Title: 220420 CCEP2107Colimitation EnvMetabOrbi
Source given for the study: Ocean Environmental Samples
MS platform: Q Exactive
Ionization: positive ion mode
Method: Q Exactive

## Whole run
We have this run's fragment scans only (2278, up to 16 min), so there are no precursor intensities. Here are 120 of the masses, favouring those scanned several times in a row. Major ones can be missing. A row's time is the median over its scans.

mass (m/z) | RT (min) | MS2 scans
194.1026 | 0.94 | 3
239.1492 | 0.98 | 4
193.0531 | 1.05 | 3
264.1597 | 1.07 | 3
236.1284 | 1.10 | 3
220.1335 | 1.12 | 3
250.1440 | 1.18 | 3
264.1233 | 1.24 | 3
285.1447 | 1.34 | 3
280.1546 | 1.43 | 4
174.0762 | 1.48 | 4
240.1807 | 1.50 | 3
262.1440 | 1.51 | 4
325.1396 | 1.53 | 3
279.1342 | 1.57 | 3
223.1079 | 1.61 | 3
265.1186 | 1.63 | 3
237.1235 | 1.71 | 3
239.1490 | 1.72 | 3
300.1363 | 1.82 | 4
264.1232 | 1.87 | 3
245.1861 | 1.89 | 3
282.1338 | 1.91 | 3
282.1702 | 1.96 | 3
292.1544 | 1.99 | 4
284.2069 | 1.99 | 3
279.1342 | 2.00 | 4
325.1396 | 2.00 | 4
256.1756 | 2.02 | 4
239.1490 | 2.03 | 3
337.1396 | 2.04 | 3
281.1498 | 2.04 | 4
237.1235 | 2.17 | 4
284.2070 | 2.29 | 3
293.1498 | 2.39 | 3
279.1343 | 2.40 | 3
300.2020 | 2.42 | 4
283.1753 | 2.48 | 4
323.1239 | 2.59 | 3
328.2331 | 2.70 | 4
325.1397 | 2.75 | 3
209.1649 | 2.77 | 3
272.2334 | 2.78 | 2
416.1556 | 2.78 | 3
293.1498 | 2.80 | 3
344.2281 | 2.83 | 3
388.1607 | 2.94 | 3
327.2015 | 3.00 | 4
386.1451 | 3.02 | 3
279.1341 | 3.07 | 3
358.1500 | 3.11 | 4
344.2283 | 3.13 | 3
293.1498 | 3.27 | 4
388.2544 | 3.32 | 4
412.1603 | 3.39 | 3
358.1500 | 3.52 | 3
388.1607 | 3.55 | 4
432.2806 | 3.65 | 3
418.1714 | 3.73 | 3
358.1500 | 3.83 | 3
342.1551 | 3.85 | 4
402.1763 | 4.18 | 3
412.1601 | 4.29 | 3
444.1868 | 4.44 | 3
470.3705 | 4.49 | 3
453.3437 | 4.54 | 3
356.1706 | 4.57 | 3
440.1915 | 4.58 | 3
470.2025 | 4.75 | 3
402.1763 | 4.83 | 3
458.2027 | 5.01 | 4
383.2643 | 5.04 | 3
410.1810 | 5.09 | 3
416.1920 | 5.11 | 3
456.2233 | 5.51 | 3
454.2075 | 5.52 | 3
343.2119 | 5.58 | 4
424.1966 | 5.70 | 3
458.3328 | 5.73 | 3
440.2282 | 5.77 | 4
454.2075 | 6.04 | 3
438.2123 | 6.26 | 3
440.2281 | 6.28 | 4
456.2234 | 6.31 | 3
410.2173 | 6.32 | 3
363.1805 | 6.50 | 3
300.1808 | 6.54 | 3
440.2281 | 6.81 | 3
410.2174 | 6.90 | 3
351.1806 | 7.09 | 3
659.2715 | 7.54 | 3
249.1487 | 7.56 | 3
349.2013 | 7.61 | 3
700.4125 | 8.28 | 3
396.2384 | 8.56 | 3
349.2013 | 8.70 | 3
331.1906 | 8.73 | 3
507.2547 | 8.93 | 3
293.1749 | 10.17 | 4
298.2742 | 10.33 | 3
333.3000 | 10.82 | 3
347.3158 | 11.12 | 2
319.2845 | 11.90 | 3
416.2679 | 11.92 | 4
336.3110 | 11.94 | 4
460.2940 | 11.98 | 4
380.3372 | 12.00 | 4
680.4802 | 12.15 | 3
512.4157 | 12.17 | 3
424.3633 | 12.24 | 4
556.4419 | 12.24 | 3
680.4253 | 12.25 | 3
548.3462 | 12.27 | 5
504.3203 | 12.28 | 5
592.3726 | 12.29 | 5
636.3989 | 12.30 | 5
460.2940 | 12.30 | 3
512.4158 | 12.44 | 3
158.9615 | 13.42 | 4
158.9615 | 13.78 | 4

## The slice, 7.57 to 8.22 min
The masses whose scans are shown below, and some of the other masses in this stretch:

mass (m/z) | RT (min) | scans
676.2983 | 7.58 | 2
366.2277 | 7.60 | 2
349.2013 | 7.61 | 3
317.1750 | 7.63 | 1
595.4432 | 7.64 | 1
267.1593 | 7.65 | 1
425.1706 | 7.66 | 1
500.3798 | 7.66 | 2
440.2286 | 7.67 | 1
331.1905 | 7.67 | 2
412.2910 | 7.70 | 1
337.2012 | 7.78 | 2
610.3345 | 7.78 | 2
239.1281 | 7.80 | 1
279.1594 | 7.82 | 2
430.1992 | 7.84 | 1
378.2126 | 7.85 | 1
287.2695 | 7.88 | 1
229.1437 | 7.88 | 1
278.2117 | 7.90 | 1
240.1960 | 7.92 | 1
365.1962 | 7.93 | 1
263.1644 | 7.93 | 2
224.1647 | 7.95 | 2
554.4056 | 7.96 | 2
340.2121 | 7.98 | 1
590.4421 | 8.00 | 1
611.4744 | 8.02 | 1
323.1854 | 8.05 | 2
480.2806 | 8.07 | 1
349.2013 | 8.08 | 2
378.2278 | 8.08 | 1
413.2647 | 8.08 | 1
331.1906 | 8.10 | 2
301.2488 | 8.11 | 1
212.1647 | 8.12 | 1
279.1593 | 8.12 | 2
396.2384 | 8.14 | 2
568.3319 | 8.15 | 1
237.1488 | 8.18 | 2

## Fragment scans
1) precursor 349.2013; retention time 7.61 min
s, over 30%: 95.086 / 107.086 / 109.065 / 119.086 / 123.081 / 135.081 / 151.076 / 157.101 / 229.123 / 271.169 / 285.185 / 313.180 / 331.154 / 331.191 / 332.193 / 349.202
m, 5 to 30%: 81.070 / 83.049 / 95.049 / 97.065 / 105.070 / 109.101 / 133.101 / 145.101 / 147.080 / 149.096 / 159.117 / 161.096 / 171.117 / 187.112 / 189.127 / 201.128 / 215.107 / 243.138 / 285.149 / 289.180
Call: Composition C20H29O5+; not identified further.
Assigned peaks:
- 81.070: C6H9+
- 83.049: C5H7O+
- 95.049: C6H7O+
- 95.086: C7H11+
- 97.065: C6H9O+
- 105.070: C8H9+
- 107.086: C8H11+
- 109.065: C7H9O+
- 109.101: C8H13+
- 119.086: C9H11+
- 123.081: C8H11O+
- 133.101: C10H13+
- 135.081: C9H11O+
- 145.101: C11H13+
- 147.080: C10H11O+
- 149.096: C10H13O+
- 151.076: C9H11O2+ (loss of C11H18O3)
- 157.101: C12H13+ (loss of C8H16O5)
- 159.117: C12H15+ (loss of C8H14O5)
- 161.096: C11H13O+ (loss of C9H16O4)
- 171.117: C13H15+ (loss of C7H14O5)
- 187.112: C13H15O+ (loss of C7H14O4)
- 189.127: C13H17O+ (loss of C7H12O4)
- 201.128: C14H17O+ (loss of C6H12O4)
- 215.107: C14H15O2+ (loss of C6H14O3)
- 229.123: C15H17O2+ (loss of C5H12O3)
- 243.138: C16H19O2+ (loss of C4H10O3)
- 271.169: C18H23O2+ (loss of C2H6O3)
- 285.149: C18H21O3+
- 285.185: C19H25O2+ (loss of CH2O2 + H2O)
- 289.180: C18H25O3+ (loss of C2H4O2)
- 313.180: C20H25O3+ (loss of 2 H2O)
- 331.191: C20H27O4+ (loss of H2O)
- 349.202: C20H29O5+ (precursor)

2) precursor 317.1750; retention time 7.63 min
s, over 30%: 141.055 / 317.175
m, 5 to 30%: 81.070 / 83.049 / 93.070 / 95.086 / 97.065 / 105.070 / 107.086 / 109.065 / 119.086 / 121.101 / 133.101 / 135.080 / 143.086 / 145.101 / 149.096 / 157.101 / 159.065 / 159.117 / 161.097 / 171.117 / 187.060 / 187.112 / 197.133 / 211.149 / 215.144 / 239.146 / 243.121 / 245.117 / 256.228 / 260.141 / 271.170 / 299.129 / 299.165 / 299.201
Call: Composition C19H25O4+; not identified further.
Assigned peaks:
- 81.070: C6H9+
- 83.049: C5H7O+
- 93.070: C7H9+
- 95.086: C7H11+
- 97.065: C6H9O+
- 105.070: C8H9+
- 107.086: C8H11+
- 109.065: C7H9O+
- 119.086: C9H11+ (loss of C10H14O4)
- 121.101: C9H13+ (loss of C10H12O4)
- 133.101: C10H13+ (loss of C9H12O4)
- 135.080: C9H11O+ (loss of C10H14O3)
- 141.055: C7H9O3+ (loss of C12H16O)
- 143.086: C11H11+ (loss of C8H14O4)
- 145.101: C11H13+ (loss of C8H12O4)
- 149.096: C10H13O+ (loss of C9H12O3)
- 157.101: C12H13+ (loss of C7H12O4)
- 159.065: C7H11O4+ (loss of C12H14)
- 159.117: C12H15+ (loss of C7H10O4)
- 161.097: C11H13O+ (loss of C8H12O3)
- 171.117: C13H15+ (loss of C6H10O4)
- 187.112: C13H15O+ (loss of C6H10O3)
- 197.133: C15H17+ (loss of C4H8O4)
- 211.149: C16H19+ (loss of C3H6O4)
- 215.144: C15H19O+ (loss of C4H6O3)
- 245.117: C15H17O3+ (loss of C4H8O)
- 260.141: C16H20O3+•
- 271.170: C18H23O2+ (loss of CH2O2)
- 299.165: C19H23O3+ (loss of H2O)
- 317.175: C19H25O4+ (precursor)

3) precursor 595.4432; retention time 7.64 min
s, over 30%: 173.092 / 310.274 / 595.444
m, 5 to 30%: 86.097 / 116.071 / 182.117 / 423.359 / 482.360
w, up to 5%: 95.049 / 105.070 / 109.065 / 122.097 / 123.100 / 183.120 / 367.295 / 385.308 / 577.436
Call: Ion formula probably C32H59N4O6+.
Assigned peaks:
- 86.097: C5H12N+
- 116.071: C5H10NO2+
- 122.097: C8H12N+
- 173.092: C7H13N2O3+
- 182.117: C10H16NO2+
- 310.274: C19H36NO2+
- 367.295: C21H39N2O3+
- 423.359: C25H47N2O3+ (loss of C7H12N2O3)
- 482.360: C26H48N3O5+ (loss of C6H11NO)
- 595.444: C32H59N4O6+ (precursor)

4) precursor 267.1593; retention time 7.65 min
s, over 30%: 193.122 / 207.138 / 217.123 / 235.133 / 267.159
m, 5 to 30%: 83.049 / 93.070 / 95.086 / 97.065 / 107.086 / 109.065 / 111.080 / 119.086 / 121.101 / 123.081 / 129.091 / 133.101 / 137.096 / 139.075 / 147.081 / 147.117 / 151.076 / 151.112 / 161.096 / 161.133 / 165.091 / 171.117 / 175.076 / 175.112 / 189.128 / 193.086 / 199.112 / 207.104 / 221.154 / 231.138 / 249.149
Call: Composition C15H23O4+; not identified further.
Assigned peaks:
- 83.049: C5H7O+ (loss of C10H16O3)
- 93.070: C7H9+ (loss of C8H14O4)
- 95.086: C7H11+ (loss of C8H12O4)
- 97.065: C6H9O+ (loss of C9H14O3)
- 107.086: C8H11+ (loss of C7H12O4)
- 109.065: C7H9O+ (loss of C8H14O3)
- 111.080: C7H11O+ (loss of C8H12O3)
- 119.086: C9H11+ (loss of C6H12O4)
- 121.101: C9H13+ (loss of C6H10O4)
- 123.081: C8H11O+ (loss of C7H12O3)
- 129.091: C7H13O2+ (loss of C8H10O2)
- 133.101: C10H13+ (loss of C5H10O4)
- 137.096: C9H13O+ (loss of C6H10O3)
- 139.075: C8H11O2+ (loss of C7H12O2)
- 147.081: C10H11O+ (loss of C5H12O3)
- 147.117: C11H15+ (loss of C4H8O4)
- 151.076: C9H11O2+ (loss of C6H12O2)
- 151.112: C10H15O+ (loss of C5H8O3)
- 161.096: C11H13O+ (loss of C4H10O3)
- 161.133: C12H17+ (loss of C3H6O4)
- 165.091: C10H13O2+ (loss of C5H10O2)
- 171.117: C13H15+
- 175.112: C12H15O+ (loss of C3H8O3)
- 189.128: C13H17O+ (loss of C2H6O3)
- 193.086: C11H13O3+ (loss of C4H10O)
- 193.122: C12H17O2+ (loss of C3H6O2)
- 199.112: C14H15O+
- 207.138: C13H19O2+ (loss of C2H4O2)
- 217.123: C14H17O2+
- 221.154: C14H21O2+ (loss of CH2O2)
- 231.138: C15H19O2+ (loss of 2 H2O)
- 235.133: C14H19O3+ (loss of CH4O)
- 249.149: C15H21O3+ (loss of H2O)
- 267.159: C15H23O4+ (precursor)

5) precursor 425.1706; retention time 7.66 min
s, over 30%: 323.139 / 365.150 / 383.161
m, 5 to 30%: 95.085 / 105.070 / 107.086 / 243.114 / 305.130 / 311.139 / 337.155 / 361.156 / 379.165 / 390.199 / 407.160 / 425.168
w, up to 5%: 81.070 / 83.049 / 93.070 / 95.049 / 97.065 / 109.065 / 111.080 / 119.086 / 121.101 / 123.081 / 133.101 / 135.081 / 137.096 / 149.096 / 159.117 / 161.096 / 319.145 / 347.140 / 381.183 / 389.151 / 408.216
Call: Likely formula C23H24N2O6 ([M+H]+, ion C23H25N2O6+).
Assigned peaks:
- 93.070: C7H9+
- 95.049: C6H7O+
- 95.085: C7H11+
- 105.070: C8H9+
- 107.086: C8H11+
- 109.065: C7H9O+
- 111.080: C7H11O+
- 119.086: C9H11+
- 121.101: C9H13+
- 133.101: C10H13+
- 135.081: C9H11O+
- 149.096: C10H13O+
- 243.114: C14H15N2O2+ (loss of C9H10O4)
- 305.130: C19H17N2O2+ (loss of C4H8O4)
- 311.139: C18H19N2O3+ (loss of C5H6O3)
- 319.145: C20H19N2O2+ (loss of C3H6O4)
- 323.139: C19H19N2O3+ (loss of C4H6O3)
- 337.155: C20H21N2O3+ (loss of C3H4O3)
- 347.140: C21H19N2O3+ (loss of C2H6O3)
- 361.156: C22H21N2O3+ (loss of CH2O2 + H2O)
- 365.150: C21H21N2O4+ (loss of C2H4O2)
- 379.165: C22H23N2O4+ (loss of CH2O2)
- 383.161: C21H23N2O5+ (loss of C2H2O)
- 407.160: C23H23N2O5+ (loss of H2O)
- 425.168: C23H25N2O6+ (precursor)

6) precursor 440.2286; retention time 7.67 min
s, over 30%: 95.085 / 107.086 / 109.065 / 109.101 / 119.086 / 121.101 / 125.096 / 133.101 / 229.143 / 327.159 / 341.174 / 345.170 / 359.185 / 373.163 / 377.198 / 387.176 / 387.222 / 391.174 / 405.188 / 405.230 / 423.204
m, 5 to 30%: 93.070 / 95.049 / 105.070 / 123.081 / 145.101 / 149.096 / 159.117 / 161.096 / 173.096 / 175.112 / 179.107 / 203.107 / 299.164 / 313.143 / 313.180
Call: Likely formula C22H30O8 ([M+NH4]+, ion C22H34NO8+).
Assigned peaks:
- 93.070: C7H9+
- 95.049: C6H7O+
- 95.085: C7H11+
- 105.070: C8H9+
- 107.086: C8H11+
- 109.065: C7H9O+
- 109.101: C8H13+
- 119.086: C9H11+
- 121.101: C9H13+
- 123.081: C8H11O+
- 125.096: C8H13O+
- 133.101: C10H13+
- 145.101: C11H13+
- 149.096: C10H13O+
- 159.117: C12H15+
- 161.096: C11H13O+
- 173.096: C12H13O+
- 175.112: C12H15O+
- 179.107: C11H15O2+
- 203.107: C13H15O2+
- 229.143: C12H21O4+
- 299.164: C19H23O3+
- 313.143: C19H21O4+
- 313.180: C20H25O3+
- 327.159: C20H23O4+
- 341.174: C21H25O4+
- 345.170: C20H25O5+
- 359.185: C21H27O5+

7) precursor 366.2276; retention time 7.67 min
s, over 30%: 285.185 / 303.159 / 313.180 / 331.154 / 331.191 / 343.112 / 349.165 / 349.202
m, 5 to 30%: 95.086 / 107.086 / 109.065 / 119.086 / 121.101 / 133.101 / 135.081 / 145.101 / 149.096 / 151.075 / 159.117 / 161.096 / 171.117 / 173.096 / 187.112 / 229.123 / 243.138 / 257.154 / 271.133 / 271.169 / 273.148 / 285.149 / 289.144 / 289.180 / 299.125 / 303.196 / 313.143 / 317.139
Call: Likely formula C20H28O5 ([M+NH4]+, ion C20H32NO5+).
Assigned peaks:
- 95.086: C7H11+
- 107.086: C8H11+
- 109.065: C7H9O+
- 119.086: C9H11+
- 121.101: C9H13+
- 133.101: C10H13+
- 135.081: C9H11O+
- 145.101: C11H13+
- 149.096: C10H13O+
- 151.075: C9H11O2+
- 159.117: C12H15+
- 161.096: C11H13O+
- 171.117: C13H15+ (loss of C7H17NO5)
- 173.096: C12H13O+ (loss of C8H19NO4)
- 187.112: C13H15O+ (loss of C7H17NO4)
- 257.154: C17H21O2+
- 271.133: C17H19O3+
- 271.169: C18H23O2+
- 273.148: C17H21O3+
- 285.149: C18H21O3+
- 285.185: C19H25O2+
- 289.144: C17H21O4+
- 289.180: C18H25O3+ (loss of C2H7NO2)
- 303.159: C18H23O4+
- 303.196: C19H27O3+ (loss of CH5NO2)
- 313.180: C20H25O3+ (loss of 2 H2O + NH3)
- 331.191: C20H27O4+ (loss of H2O + NH3)
- 349.202: C20H29O5+ (loss of NH3)

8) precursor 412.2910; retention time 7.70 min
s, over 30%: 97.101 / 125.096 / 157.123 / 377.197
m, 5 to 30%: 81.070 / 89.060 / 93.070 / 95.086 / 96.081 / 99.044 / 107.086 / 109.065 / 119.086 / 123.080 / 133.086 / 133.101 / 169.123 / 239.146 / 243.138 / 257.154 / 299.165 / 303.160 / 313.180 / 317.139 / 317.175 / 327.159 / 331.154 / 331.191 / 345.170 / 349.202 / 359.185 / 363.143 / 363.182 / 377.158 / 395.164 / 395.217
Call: Likely formula C19H38O8 ([M+NH4]+, ion C19H42NO8+). Likely class: Fatty Acyls.
Assigned peaks:
- 81.070: C6H9+
- 89.060: C4H9O2+
- 93.070: C7H9+
- 95.086: C7H11+
- 97.101: C7H13+
- 99.044: C5H7O2+
- 107.086: C8H11+
- 109.065: C7H9O+
- 119.086: C9H11+
- 123.080: C8H11O+
- 125.096: C8H13O+
- 133.086: C6H13O3+
- 133.101: C10H13+
- 157.123: C9H17O2+
- 169.123: C10H17O2+

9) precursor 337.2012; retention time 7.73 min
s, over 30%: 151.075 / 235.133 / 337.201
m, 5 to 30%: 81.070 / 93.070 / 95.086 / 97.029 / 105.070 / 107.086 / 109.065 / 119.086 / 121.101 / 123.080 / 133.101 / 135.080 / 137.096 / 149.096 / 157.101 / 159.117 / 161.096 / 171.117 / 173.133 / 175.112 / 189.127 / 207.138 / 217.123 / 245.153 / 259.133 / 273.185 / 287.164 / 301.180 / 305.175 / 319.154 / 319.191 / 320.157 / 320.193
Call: Composition C19H29O5+; not identified further.
Assigned peaks:
- 81.070: C6H9+
- 93.070: C7H9+
- 95.086: C7H11+
- 97.029: C5H5O2+
- 105.070: C8H9+
- 107.086: C8H11+
- 109.065: C7H9O+
- 119.086: C9H11+
- 121.101: C9H13+
- 123.080: C8H11O+
- 133.101: C10H13+
- 135.080: C9H11O+
- 137.096: C9H13O+
- 149.096: C10H13O+ (loss of C9H16O4)
- 151.075: C9H11O2+ (loss of C10H18O3)
- 157.101: C12H13+ (loss of C7H16O5)
- 159.117: C12H15+ (loss of C7H14O5)
- 161.096: C11H13O+ (loss of C8H16O4)
- 171.117: C13H15+ (loss of C6H14O5)
- 173.133: C13H17+ (loss of C6H12O5)
- 175.112: C12H15O+ (loss of C7H14O4)
- 189.127: C13H17O+ (loss of C6H12O4)
- 207.138: C13H19O2+ (loss of C6H10O3)
- 217.123: C14H17O2+ (loss of C5H12O3)
- 235.133: C14H19O3+ (loss of C5H10O2)
- 245.153: C16H21O2+ (loss of C3H8O3)
- 259.133: C16H19O3+
- 273.185: C18H25O2+ (loss of CH2O2 + H2O)
- 287.164: C18H23O3+
- 301.180: C19H25O3+ (loss of 2 H2O)
- 305.175: C18H25O4+ (loss of CH4O)
- 319.191: C19H27O4+ (loss of H2O)
- 337.201: C19H29O5+ (precursor)

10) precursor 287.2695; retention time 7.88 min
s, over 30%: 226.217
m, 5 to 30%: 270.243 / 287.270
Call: Likely formula C16H34N2O2 ([M+H]+, ion C16H35N2O2+).
Assigned peaks:
- 226.217: C14H28NO+ (loss of C2H7NO)
- 270.243: C16H32NO2+ (loss of NH3)
- 287.270: C16H35N2O2+ (precursor)
Ranked candidates for C16H34N2O2 [M+H]+:
- N-[2-(2-hydroxyethylamino)ethyl]dodecanamide, CCCCCCCCCCCC(=O)NCCNCCO, p=0.23
- none of these, p=0.77

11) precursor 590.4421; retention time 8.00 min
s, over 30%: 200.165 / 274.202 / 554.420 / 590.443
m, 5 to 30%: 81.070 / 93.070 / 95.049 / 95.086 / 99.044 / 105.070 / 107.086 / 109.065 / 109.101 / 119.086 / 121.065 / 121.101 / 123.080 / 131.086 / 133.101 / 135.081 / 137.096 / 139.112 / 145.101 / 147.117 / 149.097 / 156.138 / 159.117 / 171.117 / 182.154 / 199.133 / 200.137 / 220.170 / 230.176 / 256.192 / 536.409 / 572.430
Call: Composition C35H60NO6+; not identified further.
Assigned peaks:
- 81.070: C6H9+
- 93.070: C7H9+
- 95.049: C6H7O+
- 95.086: C7H11+
- 99.044: C5H7O2+
- 105.070: C8H9+
- 107.086: C8H11+
- 109.065: C7H9O+
- 109.101: C8H13+
- 119.086: C9H11+
- 121.065: C8H9O+
- 121.101: C9H13+
- 123.080: C8H11O+
- 131.086: C10H11+
- 133.101: C10H13+
- 135.081: C9H11O+
- 137.096: C9H13O+
- 139.112: C9H15O+
- 145.101: C11H13+
- 147.117: C11H15+
- 149.097: C10H13O+
- 156.138: C9H18NO+
- 159.117: C12H15+
- 171.117: C13H15+
- 182.154: C11H20NO+
- 199.133: C11H19O3+
- 200.165: C11H22NO2+
- 220.170: C14H22NO+
- 230.176: C12H24NO3+
- 256.192: C14H26NO3+
- 274.202: C14H28NO4+
- 536.409: C35H54NO3+ (loss of 3 H2O)
- 554.420: C35H56NO4+ (loss of 2 H2O)
- 590.443: C35H60NO6+ (precursor)

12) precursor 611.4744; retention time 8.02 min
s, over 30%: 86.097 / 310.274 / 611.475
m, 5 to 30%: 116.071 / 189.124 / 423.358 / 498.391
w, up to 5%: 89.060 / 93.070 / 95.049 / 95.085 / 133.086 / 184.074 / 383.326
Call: Likely formula C33H62N4O6 ([M+H]+, ion C33H63N4O6+).
Assigned peaks:
- 86.097: C5H12N+
- 116.071: C5H10NO2+
- 189.124: C8H17N2O3+
- 310.274: C19H36NO2+
- 423.358: C25H47N2O3+ (loss of C8H16N2O3)
- 498.391: C27H52N3O5+ (loss of C6H11NO)
- 611.475: C33H63N4O6+ (precursor)

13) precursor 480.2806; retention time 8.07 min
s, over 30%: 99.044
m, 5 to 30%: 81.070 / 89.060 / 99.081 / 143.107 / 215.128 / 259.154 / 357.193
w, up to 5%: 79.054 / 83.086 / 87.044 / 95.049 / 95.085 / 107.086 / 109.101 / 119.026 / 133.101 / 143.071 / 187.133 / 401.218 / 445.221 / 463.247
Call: Likely formula C22H38O10 ([M+NH4]+, ion C22H42NO10+).
Assigned peaks:
- 81.070: C6H9+
- 87.044: C4H7O2+
- 89.060: C4H9O2+
- 99.044: C5H7O2+
- 99.081: C6H11O+
- 143.107: C8H15O2+
- 187.133: C10H19O3+
- 215.128: C11H19O4+
- 259.154: C13H23O5+

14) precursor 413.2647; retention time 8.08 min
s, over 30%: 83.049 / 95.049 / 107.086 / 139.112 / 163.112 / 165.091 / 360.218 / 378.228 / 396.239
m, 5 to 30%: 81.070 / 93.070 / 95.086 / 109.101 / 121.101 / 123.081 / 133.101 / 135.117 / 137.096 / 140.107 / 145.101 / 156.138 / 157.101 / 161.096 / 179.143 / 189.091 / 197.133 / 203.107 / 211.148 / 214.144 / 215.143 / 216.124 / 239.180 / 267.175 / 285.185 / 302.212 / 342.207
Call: Composition C21H37N2O6+; not identified further.
Assigned peaks:
- 81.070: C6H9+
- 83.049: C5H7O+
- 93.070: C7H9+
- 95.049: C6H7O+
- 95.086: C7H11+
- 107.086: C8H11+
- 109.101: C8H13+
- 121.101: C9H13+
- 123.081: C8H11O+
- 133.101: C10H13+
- 135.117: C10H15+
- 137.096: C9H13O+
- 139.112: C9H15O+
- 140.107: C8H14NO+
- 145.101: C11H13+
- 156.138: C9H18NO+
- 157.101: C12H13+
- 161.096: C11H13O+
- 163.112: C11H15O+
- 165.091: C10H13O2+
- 179.143: C12H19O+
- 189.091: C12H13O2+
- 197.133: C15H17+
- 203.107: C13H15O2+
- 211.148: C16H19+
- 214.144: C11H20NO3+ (loss of C10H17NO3)
- 215.143: C15H19O+
- 216.124: C10H18NO4+ (loss of C11H19NO2)
- 239.180: C18H23+
- 267.175: C19H23O+
- 285.185: C19H25O2+
- 302.212: C19H28NO2+
- 342.207: C21H28NO3+
- 360.218: C21H30NO4+ (loss of 2 H2O + NH3)
- 378.228: C21H32NO5+ (loss of H2O + NH3)
- 396.239: C21H34NO6+ (loss of NH3)

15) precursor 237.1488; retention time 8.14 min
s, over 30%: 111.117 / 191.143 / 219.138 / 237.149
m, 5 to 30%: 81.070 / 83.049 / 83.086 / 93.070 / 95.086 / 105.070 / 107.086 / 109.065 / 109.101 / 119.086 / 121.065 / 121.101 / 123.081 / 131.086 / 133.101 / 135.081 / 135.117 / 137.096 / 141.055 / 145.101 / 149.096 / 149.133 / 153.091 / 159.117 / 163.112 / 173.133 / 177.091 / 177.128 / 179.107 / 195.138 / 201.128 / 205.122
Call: Likely formula C14H20O3 ([M+H]+, ion C14H21O3+). This scan alone may not settle the call.
Assigned peaks:
- 81.070: C6H9+ (loss of C8H12O3)
- 83.049: C5H7O+ (loss of C9H14O2)
- 83.086: C6H11+ (loss of C8H10O3)
- 93.070: C7H9+ (loss of C7H12O3)
- 95.086: C7H11+ (loss of C7H10O3)
- 105.070: C8H9+ (loss of C6H12O3)
- 107.086: C8H11+ (loss of C6H10O3)
- 109.065: C7H9O+ (loss of C7H12O2)
- 109.101: C8H13+ (loss of C6H8O3)
- 111.117: C8H15+ (loss of C6H6O3)
- 119.086: C9H11+ (loss of C5H10O3)
- 121.065: C8H9O+ (loss of C6H12O2)
- 121.101: C9H13+ (loss of C5H8O3)
- 123.081: C8H11O+ (loss of C6H10O2)
- 131.086: C10H11+ (loss of C4H10O3)
- 133.101: C10H13+ (loss of C4H8O3)
- 135.081: C9H11O+ (loss of C5H10O2)
- 135.117: C10H15+ (loss of C4H6O3)
- 137.096: C9H13O+ (loss of C5H8O2)
- 141.055: C7H9O3+ (loss of C7H12)
- 145.101: C11H13+ (loss of C3H8O3)
- 149.096: C10H13O+ (loss of C4H8O2)
- 149.133: C11H17+ (loss of C3H4O3)
- 153.091: C9H13O2+ (loss of C5H8O)
- 159.117: C12H15+ (loss of C2H6O3)
- 163.112: C11H15O+ (loss of C3H6O2)
- 173.133: C13H17+ (loss of CH2O2 + H2O)
- 177.091: C11H13O2+ (loss of C3H8O)
- 177.128: C12H17O+ (loss of C2H4O2)
- 179.107: C11H15O2+ (loss of C3H6O)
- 191.143: C13H19O+ (loss of CH2O2)
- 195.138: C12H19O2+ (loss of C2H2O)
- 201.128: C14H17O+ (loss of 2 H2O)
- 205.122: C13H17O2+ (loss of CH4O)
- 219.138: C14H19O2+ (loss of H2O)
- 237.149: C14H21O3+ (precursor)
Ranked candidates for C14H20O3 [M+H]+:
- CC(=O)C=C(C)C12OOC(C=C1C)CC2(C)C, p=0.16
- foedanolide, CCCCC1C(=O)C(C)=C(C)C12CCC(=O)O2, p=0.04
- none of these, p=0.80

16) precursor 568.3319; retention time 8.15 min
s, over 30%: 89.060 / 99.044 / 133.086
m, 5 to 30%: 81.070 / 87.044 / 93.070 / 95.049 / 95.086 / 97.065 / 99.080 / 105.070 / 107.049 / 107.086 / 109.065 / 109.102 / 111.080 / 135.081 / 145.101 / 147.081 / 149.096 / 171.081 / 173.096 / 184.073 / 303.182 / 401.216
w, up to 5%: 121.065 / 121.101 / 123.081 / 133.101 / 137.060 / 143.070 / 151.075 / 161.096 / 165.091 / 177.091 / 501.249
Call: Likely formula C26H46O12 ([M+NH4]+, ion C26H50NO12+). Likely class: Carboxylic acids and derivatives.
Assigned peaks:
- 81.070: C6H9+
- 87.044: C4H7O2+
- 89.060: C4H9O2+
- 93.070: C7H9+
- 95.049: C6H7O+
- 95.086: C7H11+
- 97.065: C6H9O+
- 99.044: C5H7O2+
- 99.080: C6H11O+
- 105.070: C8H9+
- 107.049: C7H7O+
- 107.086: C8H11+
- 109.065: C7H9O+
- 109.102: C8H13+
- 111.080: C7H11O+
- 121.065: C8H9O+
- 121.101: C9H13+
- 123.081: C8H11O+
- 133.086: C6H13O3+
- 133.101: C10H13+
- 135.081: C9H11O+
- 137.060: C8H9O2+
- 143.070: C7H11O3+
- 145.101: C11H13+
- 147.081: C10H11O+
- 149.096: C10H13O+
- 161.096: C11H13O+
- 165.091: C10H13O2+
- 171.081: C12H11O+
- 173.096: C12H13O+
- 177.091: C11H13O2+

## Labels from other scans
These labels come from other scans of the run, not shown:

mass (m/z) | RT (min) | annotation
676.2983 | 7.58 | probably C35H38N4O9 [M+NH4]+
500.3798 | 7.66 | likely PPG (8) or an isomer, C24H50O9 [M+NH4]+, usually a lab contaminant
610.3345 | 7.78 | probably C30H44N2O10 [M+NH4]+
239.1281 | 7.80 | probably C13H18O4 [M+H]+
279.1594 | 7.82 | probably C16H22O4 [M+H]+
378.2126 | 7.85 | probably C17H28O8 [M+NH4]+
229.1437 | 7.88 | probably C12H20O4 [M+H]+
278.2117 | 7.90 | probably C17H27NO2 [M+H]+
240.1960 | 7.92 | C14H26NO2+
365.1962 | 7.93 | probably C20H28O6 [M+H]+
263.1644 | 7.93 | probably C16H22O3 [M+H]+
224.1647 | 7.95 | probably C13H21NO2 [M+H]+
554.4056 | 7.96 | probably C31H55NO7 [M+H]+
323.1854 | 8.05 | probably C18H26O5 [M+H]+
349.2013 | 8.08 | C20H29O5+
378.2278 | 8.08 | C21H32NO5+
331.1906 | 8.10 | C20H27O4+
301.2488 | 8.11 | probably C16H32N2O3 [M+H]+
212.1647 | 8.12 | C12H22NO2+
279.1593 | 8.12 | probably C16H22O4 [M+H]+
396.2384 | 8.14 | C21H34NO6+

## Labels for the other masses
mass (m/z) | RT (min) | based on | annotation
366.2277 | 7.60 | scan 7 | probably C20H28O5 [M+NH4]+
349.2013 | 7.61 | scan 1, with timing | probably [M+H]+ of the molecule that gives 366.2277 (C20H28O5)
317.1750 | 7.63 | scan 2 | C19H25O4+
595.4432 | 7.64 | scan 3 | tentatively C32H59N4O6+
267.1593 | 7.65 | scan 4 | C15H23O4+
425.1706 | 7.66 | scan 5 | probably C23H24N2O6 [M+H]+
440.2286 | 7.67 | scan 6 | probably C22H30O8 [M+NH4]+
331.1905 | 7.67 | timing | probably [M+H-H2O]+ of the molecule that gives 366.2277 (C20H28O5)
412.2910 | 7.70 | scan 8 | probably C19H38O8 [M+NH4]+
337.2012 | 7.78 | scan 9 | C19H29O5+
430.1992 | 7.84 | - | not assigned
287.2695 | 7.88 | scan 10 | probably C16H34N2O2 [M+H]+
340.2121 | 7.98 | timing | probably [M+NH4]+ of the molecule that gives 323.1854 (C18H26O5)
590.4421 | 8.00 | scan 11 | C35H60NO6+
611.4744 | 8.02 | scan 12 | probably C33H62N4O6 [M+H]+
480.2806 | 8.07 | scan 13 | probably C22H38O10 [M+NH4]+
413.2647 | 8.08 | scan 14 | C21H37N2O6+
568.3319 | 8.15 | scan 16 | probably C26H46O12 [M+NH4]+, in a PEG-type series, so probably a contaminant
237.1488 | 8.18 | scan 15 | probably C14H20O3 [M+H]+

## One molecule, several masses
- At 7.60 min, 3 masses probably come from one molecule, C20H28O5: 366.2277 [M+NH4]+, 349.2013 [M+H]+ and 331.1905 [M+H-H2O]+.
- At 8.05 min, 2 masses probably come from one molecule, C18H26O5: 323.1854 [M+H]+ and 340.2121 [M+NH4]+.